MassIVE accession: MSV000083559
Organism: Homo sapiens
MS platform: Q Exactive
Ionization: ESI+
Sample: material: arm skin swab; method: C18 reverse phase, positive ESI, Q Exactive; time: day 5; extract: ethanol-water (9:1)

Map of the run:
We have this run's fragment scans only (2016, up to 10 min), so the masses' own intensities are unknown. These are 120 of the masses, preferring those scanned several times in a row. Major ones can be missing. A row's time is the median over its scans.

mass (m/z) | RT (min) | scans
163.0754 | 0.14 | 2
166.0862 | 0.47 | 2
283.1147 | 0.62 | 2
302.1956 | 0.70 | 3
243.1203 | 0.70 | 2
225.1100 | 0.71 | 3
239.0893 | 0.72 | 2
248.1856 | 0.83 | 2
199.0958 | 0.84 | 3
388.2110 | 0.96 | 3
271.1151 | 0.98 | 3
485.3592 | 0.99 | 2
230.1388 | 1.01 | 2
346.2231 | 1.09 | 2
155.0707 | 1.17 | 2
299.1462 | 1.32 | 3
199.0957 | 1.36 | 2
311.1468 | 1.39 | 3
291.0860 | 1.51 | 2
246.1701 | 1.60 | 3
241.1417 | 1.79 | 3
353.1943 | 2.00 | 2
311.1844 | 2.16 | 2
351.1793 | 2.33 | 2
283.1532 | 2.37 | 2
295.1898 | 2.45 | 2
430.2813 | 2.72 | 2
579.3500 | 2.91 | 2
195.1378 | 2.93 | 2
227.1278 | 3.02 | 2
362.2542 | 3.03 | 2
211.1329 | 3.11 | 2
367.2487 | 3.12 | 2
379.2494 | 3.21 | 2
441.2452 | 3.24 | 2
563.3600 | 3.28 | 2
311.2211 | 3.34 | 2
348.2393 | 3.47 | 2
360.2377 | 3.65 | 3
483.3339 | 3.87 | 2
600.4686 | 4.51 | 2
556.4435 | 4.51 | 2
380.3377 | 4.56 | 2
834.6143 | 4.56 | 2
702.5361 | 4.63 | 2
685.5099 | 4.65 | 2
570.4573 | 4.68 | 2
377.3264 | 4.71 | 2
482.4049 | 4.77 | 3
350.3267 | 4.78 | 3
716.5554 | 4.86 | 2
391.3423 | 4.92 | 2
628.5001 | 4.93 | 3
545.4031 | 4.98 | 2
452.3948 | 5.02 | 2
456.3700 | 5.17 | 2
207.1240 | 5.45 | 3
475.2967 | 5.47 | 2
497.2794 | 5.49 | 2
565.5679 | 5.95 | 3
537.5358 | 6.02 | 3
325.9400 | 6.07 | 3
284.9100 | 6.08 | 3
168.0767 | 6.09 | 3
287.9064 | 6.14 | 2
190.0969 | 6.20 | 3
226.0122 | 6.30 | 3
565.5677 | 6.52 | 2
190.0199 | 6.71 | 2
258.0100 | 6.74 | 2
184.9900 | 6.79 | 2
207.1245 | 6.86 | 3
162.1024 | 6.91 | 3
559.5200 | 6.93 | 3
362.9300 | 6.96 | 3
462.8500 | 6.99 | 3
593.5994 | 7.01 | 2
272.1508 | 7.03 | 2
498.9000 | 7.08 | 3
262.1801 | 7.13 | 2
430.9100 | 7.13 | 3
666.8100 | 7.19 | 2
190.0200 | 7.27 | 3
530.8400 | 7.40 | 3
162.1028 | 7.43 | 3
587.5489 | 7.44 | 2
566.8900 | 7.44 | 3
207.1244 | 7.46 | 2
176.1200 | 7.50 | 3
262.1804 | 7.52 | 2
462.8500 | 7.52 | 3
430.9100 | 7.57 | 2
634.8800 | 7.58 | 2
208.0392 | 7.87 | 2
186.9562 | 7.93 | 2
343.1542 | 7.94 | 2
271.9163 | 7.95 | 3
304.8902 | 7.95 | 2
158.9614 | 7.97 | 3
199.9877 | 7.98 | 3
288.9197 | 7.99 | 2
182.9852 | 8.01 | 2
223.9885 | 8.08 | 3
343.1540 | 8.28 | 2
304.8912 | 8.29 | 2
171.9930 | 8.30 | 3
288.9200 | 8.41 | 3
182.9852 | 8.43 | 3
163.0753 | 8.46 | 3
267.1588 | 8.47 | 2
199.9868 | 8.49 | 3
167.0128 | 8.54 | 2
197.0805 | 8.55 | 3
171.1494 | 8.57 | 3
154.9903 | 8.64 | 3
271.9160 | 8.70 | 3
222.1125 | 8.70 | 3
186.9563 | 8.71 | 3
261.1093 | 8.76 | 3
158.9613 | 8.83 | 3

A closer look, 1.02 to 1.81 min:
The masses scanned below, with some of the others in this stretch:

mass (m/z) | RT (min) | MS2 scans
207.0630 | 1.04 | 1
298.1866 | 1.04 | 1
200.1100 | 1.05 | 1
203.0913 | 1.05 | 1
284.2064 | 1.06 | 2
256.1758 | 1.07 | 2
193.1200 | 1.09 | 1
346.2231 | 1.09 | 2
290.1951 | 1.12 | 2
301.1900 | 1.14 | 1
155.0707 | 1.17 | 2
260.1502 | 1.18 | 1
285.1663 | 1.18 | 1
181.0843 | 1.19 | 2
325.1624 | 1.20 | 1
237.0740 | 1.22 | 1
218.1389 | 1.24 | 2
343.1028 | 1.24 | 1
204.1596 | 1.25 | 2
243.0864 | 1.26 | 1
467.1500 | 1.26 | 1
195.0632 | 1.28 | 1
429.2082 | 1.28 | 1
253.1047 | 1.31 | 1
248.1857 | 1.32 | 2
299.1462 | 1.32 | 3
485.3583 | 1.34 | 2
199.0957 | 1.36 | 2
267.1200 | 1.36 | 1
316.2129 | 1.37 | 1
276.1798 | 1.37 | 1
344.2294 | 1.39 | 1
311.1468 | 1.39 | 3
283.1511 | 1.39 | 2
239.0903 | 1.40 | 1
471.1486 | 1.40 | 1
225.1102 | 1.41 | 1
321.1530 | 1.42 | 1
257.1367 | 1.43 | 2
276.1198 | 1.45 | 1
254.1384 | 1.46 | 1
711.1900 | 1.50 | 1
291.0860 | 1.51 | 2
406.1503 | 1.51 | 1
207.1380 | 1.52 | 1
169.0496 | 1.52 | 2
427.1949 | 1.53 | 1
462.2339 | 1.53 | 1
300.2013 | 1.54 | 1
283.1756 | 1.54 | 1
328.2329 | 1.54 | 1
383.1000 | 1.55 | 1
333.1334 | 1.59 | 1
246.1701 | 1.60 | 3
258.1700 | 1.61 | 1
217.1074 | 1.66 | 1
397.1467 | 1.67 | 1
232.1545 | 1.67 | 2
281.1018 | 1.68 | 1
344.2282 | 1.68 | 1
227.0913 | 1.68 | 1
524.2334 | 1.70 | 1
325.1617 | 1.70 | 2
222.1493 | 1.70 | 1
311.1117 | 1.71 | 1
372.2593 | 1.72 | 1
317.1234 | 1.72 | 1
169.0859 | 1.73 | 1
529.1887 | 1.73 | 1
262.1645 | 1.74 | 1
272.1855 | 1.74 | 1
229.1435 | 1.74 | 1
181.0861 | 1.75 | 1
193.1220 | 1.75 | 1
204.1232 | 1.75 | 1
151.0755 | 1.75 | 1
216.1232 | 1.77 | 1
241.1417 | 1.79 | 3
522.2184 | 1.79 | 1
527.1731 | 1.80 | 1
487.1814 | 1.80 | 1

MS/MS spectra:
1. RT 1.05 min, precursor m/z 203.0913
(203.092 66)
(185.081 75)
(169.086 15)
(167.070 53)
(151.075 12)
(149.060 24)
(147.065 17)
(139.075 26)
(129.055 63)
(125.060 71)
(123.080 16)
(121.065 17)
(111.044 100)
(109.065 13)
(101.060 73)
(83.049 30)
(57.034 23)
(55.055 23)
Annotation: Composition C9H15O5+; not identified further.
Peak assignments: 203.092 = C9H15O5+ precursor; 185.081 = C9H13O4+ loss of H2O; 167.070 = C9H11O3+ loss of 2 H2O; 149.060 = C9H9O2+ loss of 3 H2O; 147.065 = C6H11O4+ loss of C3H4O; 139.075 = C8H11O2+ loss of CH2O2 + H2O; 129.055 = C6H9O3+ loss of C3H6O2; 125.060 = C7H9O2+ loss of C2H6O3; 121.065 = C8H9O+; 111.044 = C6H7O2+ loss of C3H8O3; 109.065 = C7H9O+ loss of C2H6O4; 101.060 = C5H9O2+; 83.049 = C5H7O+; 57.034 = C3H5O+; 55.055 = C4H7+

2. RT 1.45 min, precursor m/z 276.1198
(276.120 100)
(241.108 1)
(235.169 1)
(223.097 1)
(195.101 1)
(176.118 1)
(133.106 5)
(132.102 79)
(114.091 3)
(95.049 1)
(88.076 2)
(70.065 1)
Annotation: Ion C13H19NNaO4+, likely [M+Na]+ of C13H19NO4; structure open. Likely class: Benzene and substituted derivatives. Another ion of the same compound would help confirm this.
Peak assignments: 276.120 = C13H19NNaO4+ precursor; 132.102 = C6H14NO2+

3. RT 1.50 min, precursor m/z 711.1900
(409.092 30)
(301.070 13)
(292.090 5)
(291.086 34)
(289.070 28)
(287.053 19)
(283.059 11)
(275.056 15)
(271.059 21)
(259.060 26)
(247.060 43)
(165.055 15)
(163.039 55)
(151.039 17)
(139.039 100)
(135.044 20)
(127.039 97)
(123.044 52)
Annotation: Ion C35H35O16+, likely [M+H]+ of C35H34O16; structure open.
Candidates for C35H34O16 [M+H]+, with the chance of each: Oc1cc(O)c2c(c1)OC(c1ccc(O)c(O)c1)C(OC1OCC(O)C(O)C1O)C2c1c(O)cc(O)c2c1OC(c1ccc(O)c(O)c1)C(O)C2 (in silico) (0.16); Oc1cc(O)c2c(c1)OC(c1ccc(O)c(O)c1)C(O)C2c1c(OC2OCC(O)C(O)C2O)cc(O)c2c1OC(c1ccc(O)c(O)c1)C(O)C2 (0.06); something else (0.78)
Peak assignments: 409.092 = C22H17O8+; 301.070 = C16H13O6+; 291.086 = C15H15O6+; 289.070 = C15H13O6+; 287.053 = C15H11O6+; 283.059 = C16H11O5+; 275.056 = C14H11O6+; 271.059 = C15H11O5+; 259.060 = C14H11O5+; 247.060 = C13H11O5+; 165.055 = C9H9O3+; 163.039 = C9H7O3+; 151.039 = C8H7O3+; 139.039 = C7H7O3+; 135.044 = C8H7O2+; 127.039 = C6H7O3+; 123.044 = C7H7O2+

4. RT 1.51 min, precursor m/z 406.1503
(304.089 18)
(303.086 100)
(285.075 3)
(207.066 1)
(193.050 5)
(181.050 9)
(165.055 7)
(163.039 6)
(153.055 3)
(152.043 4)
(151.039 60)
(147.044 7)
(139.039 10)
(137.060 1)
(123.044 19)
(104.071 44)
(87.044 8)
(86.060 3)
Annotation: Ion C20H24NO8+, likely [M+H]+ of C20H23NO8; structure open. Likely class: Flavonoids.
Candidates for C20H23NO8 [M+H]+, with the chance of each: O=C(O)CCCNCc1c(O)cc(O)c2c1OC(c1ccc(O)c(O)c1)C(O)C2 (in silico) (0.20); something else (0.80)
Peak assignments: 303.086 = C16H15O6+; 193.050 = C10H9O4+; 181.050 = C9H9O4+; 165.055 = C9H9O3+; 163.039 = C9H7O3+; 151.039 = C8H7O3+; 147.044 = C9H7O2+; 139.039 = C7H7O3+; 123.044 = C7H7O2+; 104.071 = C4H10NO2+; 87.044 = C4H7O2+

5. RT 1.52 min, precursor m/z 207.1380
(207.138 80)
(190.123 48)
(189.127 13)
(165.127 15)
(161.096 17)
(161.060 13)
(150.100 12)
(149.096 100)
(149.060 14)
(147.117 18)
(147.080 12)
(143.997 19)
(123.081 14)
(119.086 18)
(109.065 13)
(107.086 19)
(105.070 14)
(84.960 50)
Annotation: Composition C13H19O2+; not identified further.
Peak assignments: 207.138 = C13H19O2+ precursor; 189.127 = C13H17O+ loss of H2O; 165.127 = C11H17O+ loss of C2H2O; 161.096 = C11H13O+ loss of C2H6O; 149.096 = C10H13O+ loss of C3H6O; 149.060 = C9H9O2+ loss of C4H10; 147.117 = C11H15+ loss of C2H4O2; 147.080 = C10H11O+ loss of C3H8O; 119.086 = C9H11+ loss of C4H8O2; 109.065 = C7H9O+ loss of C6H10O; 107.086 = C8H11+; 105.070 = C8H9+

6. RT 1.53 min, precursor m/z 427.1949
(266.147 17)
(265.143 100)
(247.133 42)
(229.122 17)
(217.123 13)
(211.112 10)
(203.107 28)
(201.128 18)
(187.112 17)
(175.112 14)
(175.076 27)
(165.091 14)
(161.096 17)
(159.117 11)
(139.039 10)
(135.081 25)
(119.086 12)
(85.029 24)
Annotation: Ion C21H31O9+, likely [M+H]+ of C21H30O9; structure open.
Peak assignments: 265.143 = C15H21O4+; 247.133 = C15H19O3+; 229.122 = C15H17O2+; 217.123 = C14H17O2+; 211.112 = C15H15O+; 203.107 = C13H15O2+; 201.128 = C14H17O+; 187.112 = C13H15O+; 175.112 = C12H15O+; 175.076 = C11H11O2+; 165.091 = C10H13O2+; 161.096 = C11H13O+; 159.117 = C12H15+; 139.039 = C7H7O3+; 135.081 = C9H11O+; 119.086 = C9H11+; 85.029 = C4H5O2+

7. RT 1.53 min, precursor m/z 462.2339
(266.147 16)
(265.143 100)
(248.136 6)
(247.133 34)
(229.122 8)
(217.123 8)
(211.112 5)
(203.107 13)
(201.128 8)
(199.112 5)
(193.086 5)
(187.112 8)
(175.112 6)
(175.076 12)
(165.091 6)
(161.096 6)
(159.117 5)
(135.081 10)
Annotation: Ion C21H36NO10+, likely [M+NH4]+ of C21H32O10; structure open.
Candidates for C21H32O10 [M+NH4]+, with the chance of each: dihydrophaseic acid 4-O-glucoside, CC(C=CC1(O)C2(C)COC1(C)CC(OC1OC(CO)C(O)C(O)C1O)C2)=CC(=O)O (0.28); CC1C2(OC3OC(CO)C(O)C(O)C3O)CC34CC(=O)OC3(CC(O)C4C)C1(C)CO2 (0.05); something else (0.67)
Peak assignments: 265.143 = C15H21O4+; 247.133 = C15H19O3+; 229.122 = C15H17O2+; 217.123 = C14H17O2+; 211.112 = C15H15O+; 203.107 = C13H15O2+; 201.128 = C14H17O+; 199.112 = C14H15O+; 193.086 = C11H13O3+; 187.112 = C13H15O+; 175.112 = C12H15O+; 175.076 = C11H11O2+; 165.091 = C10H13O2+; 161.096 = C11H13O+; 159.117 = C12H15+; 135.081 = C9H11O+

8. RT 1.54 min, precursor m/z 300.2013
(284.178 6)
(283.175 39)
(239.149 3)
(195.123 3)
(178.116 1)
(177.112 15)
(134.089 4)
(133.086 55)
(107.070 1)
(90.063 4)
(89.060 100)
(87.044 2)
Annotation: C12H26O7, seen as [M+NH4]+; assigned to Hexaethylene glycol, OCCOCCOCCOCCOCCOCCO. Likely class: Organooxygen compounds.
Candidates for C12H26O7 [M+NH4]+, with the chance of each: Hexaethylene glycol, OCCOCCOCCOCCOCCOCCO (0.94); something else (0.06)
Peak assignments: 283.175 = C12H27O7+ loss of NH3; 133.086 = C6H13O3+; 89.060 = C4H9O2+

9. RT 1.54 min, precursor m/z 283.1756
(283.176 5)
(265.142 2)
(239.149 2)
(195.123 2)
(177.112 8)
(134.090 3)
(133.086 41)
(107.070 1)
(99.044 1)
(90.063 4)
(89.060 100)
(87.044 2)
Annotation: Elutes with scan 8, and together they fit one molecule, C12H26O7, as [M+NH4]+ there and [M+H]+ here. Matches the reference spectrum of Hexaethylene glycol. Formula C12H26O7, ion [M+H]+, structure C(COCCOCCOCCO)OCCOCCO.
Peak assignments: 283.176 = C12H27O7+ precursor; 239.149 = C10H23O6+ loss of C2H4O; 195.123 = C8H19O5+ loss of C4H8O2; 177.112 = C8H17O4+; 133.086 = C6H13O3+; 89.060 = C4H9O2+; 87.044 = C4H7O2+

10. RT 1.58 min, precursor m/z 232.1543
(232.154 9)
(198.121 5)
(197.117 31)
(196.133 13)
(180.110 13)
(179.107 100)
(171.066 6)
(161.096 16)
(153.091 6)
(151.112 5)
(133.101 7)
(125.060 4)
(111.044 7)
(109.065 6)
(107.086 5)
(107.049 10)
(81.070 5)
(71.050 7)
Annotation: Ion C11H22NO4+, likely [M+NH4]+ of C11H18O4; structure open.
Peak assignments: 232.154 = C11H22NO4+ precursor; 197.117 = C11H17O3+ loss of H2O + NH3; 196.133 = C11H18NO2+ loss of 2 H2O; 179.107 = C11H15O2+ loss of 2 H2O + NH3; 161.096 = C11H13O+; 153.091 = C9H13O2+; 151.112 = C10H15O+; 133.101 = C10H13+; 125.060 = C7H9O2+; 111.044 = C6H7O2+; 109.065 = C7H9O+; 107.086 = C8H11+; 107.049 = C7H7O+; 81.070 = C6H9+; 71.050 = C4H7O+

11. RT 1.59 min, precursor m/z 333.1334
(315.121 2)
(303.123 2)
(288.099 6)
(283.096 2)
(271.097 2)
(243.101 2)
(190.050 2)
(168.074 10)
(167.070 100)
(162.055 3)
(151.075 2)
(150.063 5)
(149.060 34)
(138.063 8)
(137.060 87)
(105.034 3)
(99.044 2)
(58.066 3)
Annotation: Composition C18H21O6+; not identified further.
Peak assignments: 167.070 = C9H11O3+; 149.060 = C9H9O2+; 137.060 = C8H9O2+

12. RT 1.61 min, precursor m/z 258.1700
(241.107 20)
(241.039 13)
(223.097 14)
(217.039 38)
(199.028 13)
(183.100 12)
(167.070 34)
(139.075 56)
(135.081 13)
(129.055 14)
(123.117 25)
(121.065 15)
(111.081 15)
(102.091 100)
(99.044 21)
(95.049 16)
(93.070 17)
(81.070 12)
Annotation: Composition C13H24NO4+; not identified further.
Peak assignments: 139.075 = C8H11O2+; 135.081 = C9H11O+; 129.055 = C6H9O3+; 123.117 = C9H15+; 121.065 = C8H9O+; 111.081 = C7H11O+; 99.044 = C5H7O2+; 95.049 = C6H7O+; 93.070 = C7H9+; 81.070 = C6H9+

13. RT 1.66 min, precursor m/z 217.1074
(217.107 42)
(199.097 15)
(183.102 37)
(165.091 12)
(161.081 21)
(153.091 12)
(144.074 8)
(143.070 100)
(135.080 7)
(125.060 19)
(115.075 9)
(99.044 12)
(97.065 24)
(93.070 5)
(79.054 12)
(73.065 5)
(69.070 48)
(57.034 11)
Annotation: Tentative composition C10H17O5+.
Peak assignments: 217.107 = C10H17O5+ precursor; 199.097 = C10H15O4+ loss of H2O; 161.081 = C7H13O4+ loss of C3H4O; 153.091 = C9H13O2+ loss of CH2O2 + H2O; 143.070 = C7H11O3+ loss of C3H6O2; 135.080 = C9H11O+; 125.060 = C7H9O2+ loss of C3H8O3; 115.075 = C6H11O2+; 99.044 = C5H7O2+; 97.065 = C6H9O+; 93.070 = C7H9+; 79.054 = C6H7+; 73.065 = C4H9O+; 69.070 = C5H9+; 57.034 = C3H5O+

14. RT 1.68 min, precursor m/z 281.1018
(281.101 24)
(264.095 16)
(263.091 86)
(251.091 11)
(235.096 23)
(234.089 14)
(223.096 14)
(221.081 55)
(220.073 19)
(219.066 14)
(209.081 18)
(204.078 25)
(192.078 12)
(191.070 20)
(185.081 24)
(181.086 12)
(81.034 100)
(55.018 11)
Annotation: Composition C14H17O6+; not identified further.
Peak assignments: 281.101 = C14H17O6+ precursor; 263.091 = C14H15O5+ loss of H2O; 251.091 = C13H15O5+ loss of CH2O; 235.096 = C13H15O4+ loss of CH2O2; 234.089 = C13H14O4+•; 223.096 = C12H15O4+ loss of C2H2O2; 221.081 = C12H13O4+ loss of C2H4O2; 220.073 = C12H12O4+•; 219.066 = C12H11O4+ loss of C2H6O2; 209.081 = C11H13O4+ loss of C3H4O2; 204.078 = C12H12O3+•; 192.078 = C11H12O3+•; 191.070 = C11H11O3+ loss of C3H6O3; 185.081 = C9H13O4+ loss of C5H4O2; 181.086 = C10H13O3+; 81.034 = C5H5O+; 55.018 = C3H3O+

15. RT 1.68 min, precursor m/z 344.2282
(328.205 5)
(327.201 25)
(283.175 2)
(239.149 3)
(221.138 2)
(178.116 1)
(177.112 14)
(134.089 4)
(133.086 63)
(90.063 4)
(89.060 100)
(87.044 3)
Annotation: C14H30O8, seen as [M+NH4]+; assigned to heptaethylene glycol, OCCOCCOCCOCCOCCOCCOCCO.
Candidates for C14H30O8 [M+NH4]+, with the chance of each: heptaethylene glycol, OCCOCCOCCOCCOCCOCCOCCO (0.96); something else (0.04)
Peak assignments: 327.201 = C14H31O8+ loss of NH3; 177.112 = C8H17O4+; 133.086 = C6H13O3+; 89.060 = C4H9O2+

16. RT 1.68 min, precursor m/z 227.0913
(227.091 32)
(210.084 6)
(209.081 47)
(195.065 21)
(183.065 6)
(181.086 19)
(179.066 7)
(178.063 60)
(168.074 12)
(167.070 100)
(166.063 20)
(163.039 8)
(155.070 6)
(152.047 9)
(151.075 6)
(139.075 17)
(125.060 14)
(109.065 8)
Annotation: Composition C11H15O5+; not identified further.
Peak assignments: 227.091 = C11H15O5+ precursor; 209.081 = C11H13O4+ loss of H2O; 195.065 = C10H11O4+ loss of CH4O; 183.065 = C9H11O4+ loss of C2H4O; 181.086 = C10H13O3+ loss of CH2O2; 178.063 = C10H10O3+•; 167.070 = C9H11O3+ loss of C2H4O2; 166.063 = C9H10O3+•; 163.039 = C9H7O3+; 155.070 = C8H11O3+ loss of C3H4O2; 151.075 = C9H11O2+ loss of C2H4O3; 139.075 = C8H11O2+ loss of C3H4O3; 125.060 = C7H9O2+; 109.065 = C7H9O+

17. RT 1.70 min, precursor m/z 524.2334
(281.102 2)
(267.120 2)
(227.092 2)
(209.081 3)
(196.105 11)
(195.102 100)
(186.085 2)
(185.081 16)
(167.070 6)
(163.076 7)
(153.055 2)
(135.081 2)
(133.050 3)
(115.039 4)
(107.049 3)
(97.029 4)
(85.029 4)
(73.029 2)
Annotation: Ion C22H38NO13+, likely [M+NH4]+ of C22H34O13; structure open.
Peak assignments: 195.102 = C11H15O3+; 185.081 = C9H13O4+; 167.070 = C9H11O3+; 163.076 = C10H11O2+; 85.029 = C4H5O2+

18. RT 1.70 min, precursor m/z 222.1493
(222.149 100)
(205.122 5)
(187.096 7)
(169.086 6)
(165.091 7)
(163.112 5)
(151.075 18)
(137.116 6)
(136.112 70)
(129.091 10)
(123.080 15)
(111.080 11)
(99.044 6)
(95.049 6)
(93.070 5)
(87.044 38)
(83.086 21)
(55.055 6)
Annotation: Composition C13H20NO2+; not identified further.
Peak assignments: 222.149 = C13H20NO2+ precursor; 205.122 = C13H17O2+ loss of NH3; 165.091 = C10H13O2+ loss of C3H7N; 163.112 = C11H15O+ loss of C2H5NO; 151.075 = C9H11O2+ loss of C4H9N; 136.112 = C9H14N+ loss of C4H6O2; 129.091 = C7H13O2+ loss of C6H7N; 111.080 = C7H11O+; 99.044 = C5H7O2+; 95.049 = C6H7O+; 93.070 = C7H9+; 87.044 = C4H7O2+; 83.086 = C6H11+; 55.055 = C4H7+

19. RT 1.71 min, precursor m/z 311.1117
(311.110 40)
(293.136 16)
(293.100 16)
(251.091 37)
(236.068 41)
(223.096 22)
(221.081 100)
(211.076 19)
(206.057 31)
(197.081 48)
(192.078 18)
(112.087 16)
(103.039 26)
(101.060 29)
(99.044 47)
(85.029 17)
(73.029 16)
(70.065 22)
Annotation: Level 4: C15H18O7 | [M+H]+.
Peak assignments: 311.110 = C15H19O7+ precursor; 293.100 = C15H17O6+ loss of H2O; 251.091 = C13H15O5+ loss of C2H4O2; 236.068 = C12H12O5+•; 223.096 = C12H15O4+ loss of C3H4O3; 221.081 = C12H13O4+ loss of C3H6O3; 211.076 = C14H11O2+; 206.057 = C11H10O4+•; 197.081 = C10H13O4+; 192.078 = C11H12O3+•; 103.039 = C4H7O3+; 101.060 = C5H9O2+; 99.044 = C5H7O2+; 85.029 = C4H5O2+; 73.029 = C3H5O2+

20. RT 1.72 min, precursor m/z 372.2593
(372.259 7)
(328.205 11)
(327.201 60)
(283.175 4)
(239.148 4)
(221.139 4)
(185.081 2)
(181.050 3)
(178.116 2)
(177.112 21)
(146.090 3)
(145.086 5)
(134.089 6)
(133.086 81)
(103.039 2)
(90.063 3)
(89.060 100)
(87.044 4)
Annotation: Ion C16H38NO8+, likely [M+NH4]+ of C16H34O8; structure open. Likely class: Organooxygen compounds.
Candidates for C16H34O8 [M+NH4]+, with the chance of each: CCOCCOCCOCCOCCOCCOCCOCCO (0.20); something else (0.80)
Peak assignments: 372.259 = C16H38NO8+ precursor; 327.201 = C14H31O8+ loss of C2H7N; 283.175 = C12H27O7+ loss of C4H11NO; 177.112 = C8H17O4+; 145.086 = C7H13O3+; 133.086 = C6H13O3+; 89.060 = C4H9O2+

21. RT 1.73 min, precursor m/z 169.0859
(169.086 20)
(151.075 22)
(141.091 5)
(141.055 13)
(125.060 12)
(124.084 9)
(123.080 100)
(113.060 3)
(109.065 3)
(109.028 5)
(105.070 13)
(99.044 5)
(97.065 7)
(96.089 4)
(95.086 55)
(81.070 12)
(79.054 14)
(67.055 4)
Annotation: Level 3: related to the [M+H]+ ion of Terrein, CCCC1CC(=O)C(=O)C1=O, with +CH2 (+14.0157 Da). That gives C9H12O3 ([M+H]+). Suggests one more CH2 (methylated form or homolog). The link is tentative.
Peak assignments: 169.086 = C9H13O3+ precursor; 151.075 = C9H11O2+ loss of H2O; 141.091 = C8H13O2+ loss of CO; 125.060 = C7H9O2+ loss of C2H4O; 109.065 = C7H9O+ loss of C2H4O2; 109.028 = C6H5O2+ loss of C3H8O; 105.070 = C8H9+ loss of CH2O2 + H2O; 99.044 = C5H7O2+ loss of C4H6O; 97.065 = C6H9O+ loss of C3H4O2; 95.086 = C7H11+ loss of C2H2O3; 81.070 = C6H9+ loss of C3H4O3; 79.054 = C6H7+ loss of C3H6O3; 67.055 = C5H7+

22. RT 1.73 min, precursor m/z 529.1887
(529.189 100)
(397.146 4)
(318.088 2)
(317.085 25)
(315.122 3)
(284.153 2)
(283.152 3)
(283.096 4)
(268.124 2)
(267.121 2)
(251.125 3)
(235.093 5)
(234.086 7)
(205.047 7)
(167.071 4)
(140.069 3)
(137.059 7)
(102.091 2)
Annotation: Appears at about the same time as scan 17, and together they fit one molecule, C22H34O13, as [M+NH4]+ there and [M+Na]+ here. The ion is then C22H34NaO13+.
Peak assignments: 529.189 = C22H34NaO13+ precursor; 397.146 = C17H26NaO9+; 315.122 = C16H20NaO5+; 251.125 = C12H20NaO4+; 235.093 = C11H16NaO4+; 234.086 = C11H15NaO4+•; 205.047 = C9H10NaO4+; 167.071 = C9H11O3+; 137.059 = C8H9O2+

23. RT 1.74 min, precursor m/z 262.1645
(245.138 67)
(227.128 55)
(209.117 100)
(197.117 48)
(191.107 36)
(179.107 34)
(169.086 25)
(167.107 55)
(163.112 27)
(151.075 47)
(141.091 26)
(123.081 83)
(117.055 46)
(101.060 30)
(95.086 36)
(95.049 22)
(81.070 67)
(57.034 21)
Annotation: Ion C12H24NO5+, likely [M+NH4]+ of C12H20O5; structure open.
Peak assignments: 245.138 = C12H21O5+ loss of NH3; 227.128 = C12H19O4+ loss of H2O + NH3; 209.117 = C12H17O3+ loss of 2 H2O + NH3; 197.117 = C11H17O3+; 191.107 = C12H15O2+; 179.107 = C11H15O2+; 169.086 = C9H13O3+; 167.107 = C10H15O2+; 163.112 = C11H15O+; 151.075 = C9H11O2+; 141.091 = C8H13O2+; 117.055 = C5H9O3+; 101.060 = C5H9O2+; 95.086 = C7H11+; 95.049 = C6H7O+; 81.070 = C6H9+; 57.034 = C3H5O+

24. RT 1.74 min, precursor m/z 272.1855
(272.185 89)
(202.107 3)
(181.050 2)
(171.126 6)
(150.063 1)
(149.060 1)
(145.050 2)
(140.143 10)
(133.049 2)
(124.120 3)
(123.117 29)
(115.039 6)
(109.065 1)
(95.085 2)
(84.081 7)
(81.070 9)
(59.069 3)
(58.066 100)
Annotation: Ion C14H26NO4+, likely [M+H]+ of C14H25NO4; structure open.
Candidates for C14H25NO4 [M+H]+, with the chance of each: COC(=O)CCC(=O)OC1CC(C)(C)NC(C)(C)C1 (0.25); CC1(C)CC(OC(=O)CCCC(=O)O)CC(C)(C)N1 (0.23); CC(CC(=O)OC1CC(C)(C)NC(C)(C)C1)C(=O)O (0.04); something else (0.48)
Peak assignments: 272.185 = C14H26NO4+ precursor; 140.143 = C9H18N+; 123.117 = C9H15+; 115.039 = C5H7O3+; 84.081 = C5H10N+; 81.070 = C6H9+; 58.066 = C3H8N+

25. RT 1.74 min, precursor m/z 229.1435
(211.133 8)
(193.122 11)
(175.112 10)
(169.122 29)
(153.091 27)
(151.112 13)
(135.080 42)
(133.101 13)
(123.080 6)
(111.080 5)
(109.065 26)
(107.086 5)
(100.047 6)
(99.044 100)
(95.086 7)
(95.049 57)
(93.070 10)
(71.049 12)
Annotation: Ion C12H21O4+, likely [M+H]+ of C12H20O4; structure open.
Peak assignments: 211.133 = C12H19O3+ loss of H2O; 193.122 = C12H17O2+ loss of 2 H2O; 175.112 = C12H15O+ loss of 3 H2O; 169.122 = C10H17O2+ loss of C2H4O2; 153.091 = C9H13O2+ loss of C3H8O2; 151.112 = C10H15O+ loss of C2H6O3; 135.080 = C9H11O+; 133.101 = C10H13+; 111.080 = C7H11O+; 109.065 = C7H9O+; 107.086 = C8H11+; 99.044 = C5H7O2+; 95.086 = C7H11+; 95.049 = C6H7O+; 93.070 = C7H9+; 71.049 = C4H7O+

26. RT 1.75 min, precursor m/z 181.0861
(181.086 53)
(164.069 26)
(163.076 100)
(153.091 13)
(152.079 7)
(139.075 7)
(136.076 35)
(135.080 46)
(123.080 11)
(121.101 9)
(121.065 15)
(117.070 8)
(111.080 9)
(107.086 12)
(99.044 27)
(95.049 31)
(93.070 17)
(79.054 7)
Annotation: Composition C10H13O3+; not identified further.
Peak assignments: 181.086 = C10H13O3+ precursor; 163.076 = C10H11O2+ loss of H2O; 153.091 = C9H13O2+ loss of CO; 139.075 = C8H11O2+ loss of C2H2O; 135.080 = C9H11O+ loss of CH2O2; 121.065 = C8H9O+ loss of C2H4O2; 117.070 = C9H9+ loss of CH2O2 + H2O; 111.080 = C7H11O+ loss of C3H2O2; 107.086 = C8H11+ loss of C2H2O3; 99.044 = C5H7O2+ loss of C5H6O; 95.049 = C6H7O+ loss of C4H6O2; 93.070 = C7H9+ loss of C3H4O3; 79.054 = C6H7+

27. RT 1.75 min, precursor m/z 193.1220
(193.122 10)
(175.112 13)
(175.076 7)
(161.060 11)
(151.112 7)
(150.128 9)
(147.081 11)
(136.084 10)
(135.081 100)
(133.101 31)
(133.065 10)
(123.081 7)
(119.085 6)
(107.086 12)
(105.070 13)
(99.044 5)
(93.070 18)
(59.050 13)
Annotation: Elutes with scan 25, and together they fit one molecule, C12H20O4, as [M+H]+ there and [M+H-2H2O]+ here. The ion is then C12H17O2+.
Peak assignments: 193.122 = C12H17O2+ precursor; 175.112 = C12H15O+ loss of H2O; 151.112 = C10H15O+ loss of C2H2O; 147.081 = C10H11O+ loss of C2H6O; 135.081 = C9H11O+ loss of C3H6O; 133.101 = C10H13+ loss of C2H4O2; 133.065 = C9H9O+ loss of C3H8O; 119.085 = C9H11+ loss of C3H6O2; 107.086 = C8H11+ loss of C4H6O2; 105.070 = C8H9+ loss of C4H8O2; 99.044 = C5H7O2+ loss of C7H10; 93.070 = C7H9+; 59.050 = C3H7O+

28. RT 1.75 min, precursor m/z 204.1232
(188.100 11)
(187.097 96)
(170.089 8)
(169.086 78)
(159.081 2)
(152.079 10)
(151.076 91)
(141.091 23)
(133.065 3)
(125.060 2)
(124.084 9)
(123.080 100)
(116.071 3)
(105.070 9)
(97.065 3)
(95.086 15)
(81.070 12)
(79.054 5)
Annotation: Composition C9H18NO4+; not identified further.
Peak assignments: 187.097 = C9H15O4+ loss of NH3; 169.086 = C9H13O3+ loss of H2O + NH3; 151.076 = C9H11O2+ loss of 2 H2O + NH3; 141.091 = C8H13O2+ loss of CH5NO2; 105.070 = C8H9+; 95.086 = C7H11+; 81.070 = C6H9+; 79.054 = C6H7+

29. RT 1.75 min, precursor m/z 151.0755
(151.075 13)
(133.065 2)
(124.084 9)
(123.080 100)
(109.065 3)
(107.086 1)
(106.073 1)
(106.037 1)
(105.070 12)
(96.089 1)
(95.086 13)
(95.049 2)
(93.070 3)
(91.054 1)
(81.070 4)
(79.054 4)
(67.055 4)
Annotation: Comes out with scan 21, and together they fit one molecule, C9H12O3, as [M+H]+ there and [M+H-H2O]+ here. The ion is then C9H11O2+.
Peak assignments: 151.075 = C9H11O2+ precursor; 105.070 = C8H9+ loss of CH2O2; 95.086 = C7H11+ loss of C2O2; 81.070 = C6H9+ loss of C3H2O2

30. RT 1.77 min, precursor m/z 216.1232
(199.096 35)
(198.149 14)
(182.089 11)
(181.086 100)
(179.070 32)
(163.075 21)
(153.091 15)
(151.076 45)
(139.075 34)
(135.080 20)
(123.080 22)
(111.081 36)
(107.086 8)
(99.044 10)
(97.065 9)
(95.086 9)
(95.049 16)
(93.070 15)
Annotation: Ion C10H18NO4+, likely [M+NH4]+ of C10H14O4; structure open.
Candidates for C10H14O4 [M+NH4]+, with the chance of each: 1-(2-methyl-5-oxooxolan-2-yl)pentane-1,4-dione, CC(=O)CCC(=O)C1(C)CCC(=O)O1 (0.15); 5-methyl-5-[(5-oxooxolan-2-yl)methyl]oxolan-2-one, CC1(CC2CCC(=O)O2)CCC(=O)O1 (0.03); something else (0.82)
Peak assignments: 199.096 = C10H15O4+ loss of NH3; 181.086 = C10H13O3+ loss of H2O + NH3; 163.075 = C10H11O2+ loss of 2 H2O + NH3; 153.091 = C9H13O2+ loss of CH5NO2; 151.076 = C9H11O2+; 139.075 = C8H11O2+ loss of C2H7NO2; 135.080 = C9H11O+; 111.081 = C7H11O+; 107.086 = C8H11+; 99.044 = C5H7O2+; 97.065 = C6H9O+; 95.086 = C7H11+; 95.049 = C6H7O+; 93.070 = C7H9+

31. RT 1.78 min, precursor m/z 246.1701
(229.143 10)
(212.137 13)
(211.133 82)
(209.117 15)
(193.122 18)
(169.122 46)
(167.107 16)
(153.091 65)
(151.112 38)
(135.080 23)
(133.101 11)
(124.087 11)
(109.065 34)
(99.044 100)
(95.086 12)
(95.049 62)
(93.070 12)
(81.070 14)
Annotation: Composition C12H24NO4+; not identified further.
Peak assignments: 229.143 = C12H21O4+ loss of NH3; 211.133 = C12H19O3+ loss of H2O + NH3; 193.122 = C12H17O2+ loss of 2 H2O + NH3; 169.122 = C10H17O2+ loss of C2H7NO2; 167.107 = C10H15O2+; 153.091 = C9H13O2+; 151.112 = C10H15O+; 135.080 = C9H11O+; 133.101 = C10H13+; 109.065 = C7H9O+; 99.044 = C5H7O2+; 95.086 = C7H11+; 95.049 = C6H7O+; 93.070 = C7H9+; 81.070 = C6H9+

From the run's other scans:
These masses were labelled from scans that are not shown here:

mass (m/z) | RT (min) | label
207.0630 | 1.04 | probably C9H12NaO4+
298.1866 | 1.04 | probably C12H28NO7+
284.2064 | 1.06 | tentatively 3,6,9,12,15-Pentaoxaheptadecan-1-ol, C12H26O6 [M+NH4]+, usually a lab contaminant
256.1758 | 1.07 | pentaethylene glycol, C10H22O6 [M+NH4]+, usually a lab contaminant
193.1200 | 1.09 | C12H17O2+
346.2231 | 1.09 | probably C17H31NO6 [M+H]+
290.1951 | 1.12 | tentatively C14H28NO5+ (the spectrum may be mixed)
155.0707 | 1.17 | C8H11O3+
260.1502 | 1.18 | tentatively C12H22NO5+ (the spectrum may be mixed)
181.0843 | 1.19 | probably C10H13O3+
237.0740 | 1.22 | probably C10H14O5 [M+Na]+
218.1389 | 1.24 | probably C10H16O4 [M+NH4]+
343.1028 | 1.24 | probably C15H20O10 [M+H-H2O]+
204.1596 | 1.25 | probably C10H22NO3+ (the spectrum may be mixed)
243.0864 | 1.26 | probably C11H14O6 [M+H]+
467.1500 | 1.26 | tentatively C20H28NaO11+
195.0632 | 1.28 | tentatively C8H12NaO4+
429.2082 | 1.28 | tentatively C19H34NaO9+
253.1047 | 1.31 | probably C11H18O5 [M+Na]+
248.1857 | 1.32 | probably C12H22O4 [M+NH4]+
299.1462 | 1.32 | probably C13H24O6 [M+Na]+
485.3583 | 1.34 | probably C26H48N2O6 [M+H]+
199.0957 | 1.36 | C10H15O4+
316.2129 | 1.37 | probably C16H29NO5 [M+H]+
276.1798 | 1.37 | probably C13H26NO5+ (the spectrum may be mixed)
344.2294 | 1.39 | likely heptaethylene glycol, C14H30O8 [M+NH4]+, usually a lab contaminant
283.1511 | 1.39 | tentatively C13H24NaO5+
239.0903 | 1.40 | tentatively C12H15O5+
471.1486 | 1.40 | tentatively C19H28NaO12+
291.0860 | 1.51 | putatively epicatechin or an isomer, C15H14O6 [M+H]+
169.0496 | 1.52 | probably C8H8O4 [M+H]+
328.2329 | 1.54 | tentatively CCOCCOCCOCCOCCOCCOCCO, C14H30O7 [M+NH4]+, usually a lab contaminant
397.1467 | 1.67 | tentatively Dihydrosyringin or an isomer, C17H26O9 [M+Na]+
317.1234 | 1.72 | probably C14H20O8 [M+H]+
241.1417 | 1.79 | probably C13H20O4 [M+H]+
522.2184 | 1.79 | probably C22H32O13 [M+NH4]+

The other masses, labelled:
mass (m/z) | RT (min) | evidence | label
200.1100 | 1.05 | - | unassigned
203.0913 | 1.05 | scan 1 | C9H15O5+
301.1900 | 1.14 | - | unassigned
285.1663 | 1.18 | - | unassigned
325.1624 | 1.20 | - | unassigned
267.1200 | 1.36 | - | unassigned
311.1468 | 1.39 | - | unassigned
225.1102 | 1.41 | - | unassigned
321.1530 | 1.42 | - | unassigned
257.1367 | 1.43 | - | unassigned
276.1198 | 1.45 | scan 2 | probably C13H19NO4 [M+Na]+
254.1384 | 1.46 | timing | probably [M+H]+ of the molecule that gives 276.1198 (C13H19NO4)
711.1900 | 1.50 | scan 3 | probably C35H34O16 [M+H]+
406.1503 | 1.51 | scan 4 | probably C20H23NO8 [M+H]+
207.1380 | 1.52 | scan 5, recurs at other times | C13H19O2+ (perhaps background, or a peak's tail)
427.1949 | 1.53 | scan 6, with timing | probably [M+H-H2O]+ of the molecule that gives 462.2339 (C21H32O10)
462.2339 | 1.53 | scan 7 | probably C21H32O10 [M+NH4]+
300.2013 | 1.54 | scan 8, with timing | probably [M+NH4]+ of the molecule that gives 283.1756 (putatively Hexaethylene glycol), usually a lab contaminant
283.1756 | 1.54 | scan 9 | putatively Hexaethylene glycol, C12H26O7 [M+H]+, usually a lab contaminant
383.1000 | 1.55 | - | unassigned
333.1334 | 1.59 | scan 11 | C18H21O6+
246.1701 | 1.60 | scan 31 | C12H24NO4+
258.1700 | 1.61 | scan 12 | C13H24NO4+
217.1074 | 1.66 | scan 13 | tentatively C10H17O5+
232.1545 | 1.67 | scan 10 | probably C11H18O4 [M+NH4]+
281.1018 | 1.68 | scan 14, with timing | probably [M+H-2H2O]+ of the molecule that gives 317.1234 (C14H20O8)
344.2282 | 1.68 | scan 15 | heptaethylene glycol, C14H30O8 [M+NH4]+, usually a lab contaminant
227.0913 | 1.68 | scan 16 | C11H15O5+
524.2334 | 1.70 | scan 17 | probably C22H34O13 [M+NH4]+
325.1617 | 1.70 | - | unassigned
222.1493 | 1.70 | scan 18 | C13H20NO2+
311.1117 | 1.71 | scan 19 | probably C15H18O7 [M+H]+
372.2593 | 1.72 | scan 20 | probably C16H34O8 [M+NH4]+
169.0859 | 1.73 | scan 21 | probably C9H12O3 [M+H]+
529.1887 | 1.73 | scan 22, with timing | probably [M+Na]+ of the molecule that gives 524.2334 (C22H34O13)
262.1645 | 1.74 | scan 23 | probably C12H20O5 [M+NH4]+
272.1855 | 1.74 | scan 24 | probably C14H25NO4 [M+H]+
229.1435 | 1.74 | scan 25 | probably C12H20O4 [M+H]+
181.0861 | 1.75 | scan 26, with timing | probably [M+H-H2O]+ of the molecule that gives 216.1232 (C10H14O4)
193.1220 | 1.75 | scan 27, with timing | probably [M+H-2H2O]+ of the molecule that gives 229.1435 (C12H20O4)
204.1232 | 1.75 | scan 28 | C9H18NO4+
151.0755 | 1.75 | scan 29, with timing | probably [M+H-H2O]+ of the molecule that gives 169.0859 (C9H12O3)
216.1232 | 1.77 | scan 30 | probably C10H14O4 [M+NH4]+
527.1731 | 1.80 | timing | probably [M+Na]+ of the molecule that gives 522.2184 (C22H32O13)
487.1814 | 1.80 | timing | probably [M+H-H2O]+ of the molecule that gives 522.2184 (C22H32O13)

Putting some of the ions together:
- At 1.45 min, 2 masses probably come from one molecule, C13H19NO4: 276.1198 [M+Na]+ and 254.1384 [M+H]+.
- At 1.53 min, 2 masses probably come from one molecule, C21H32O10: 462.2339 [M+NH4]+ and 427.1949 [M+H-H2O]+.
- At 1.54 min, 2 masses probably come from one molecule, putatively Hexaethylene glycol (C12H26O7), usually a lab contaminant: 283.1756 [M+H]+ and 300.2013 [M+NH4]+.
- At 1.70 min, 2 masses probably come from one molecule, C22H34O13: 524.2334 [M+NH4]+ and 529.1887 [M+Na]+.
- At 1.72 min, 2 masses probably come from one molecule, C14H20O8: 317.1234 [M+H]+ and 281.1018 [M+H-2H2O]+.
- At 1.73 min, 2 masses probably come from one molecule, C9H12O3: 169.0859 [M+H]+ and 151.0755 [M+H-H2O]+.
- At 1.74 min, 2 masses probably come from one molecule, C12H20O4: 229.1435 [M+H]+ and 193.1220 [M+H-2H2O]+.
- At 1.77 min, 2 masses probably come from one molecule, C10H14O4: 216.1232 [M+NH4]+ and 181.0861 [M+H-H2O]+.
- At 1.79 min, 3 masses probably come from one molecule, C22H32O13: 522.2184 [M+NH4]+, 527.1731 [M+Na]+ and 487.1814 [M+H-H2O]+.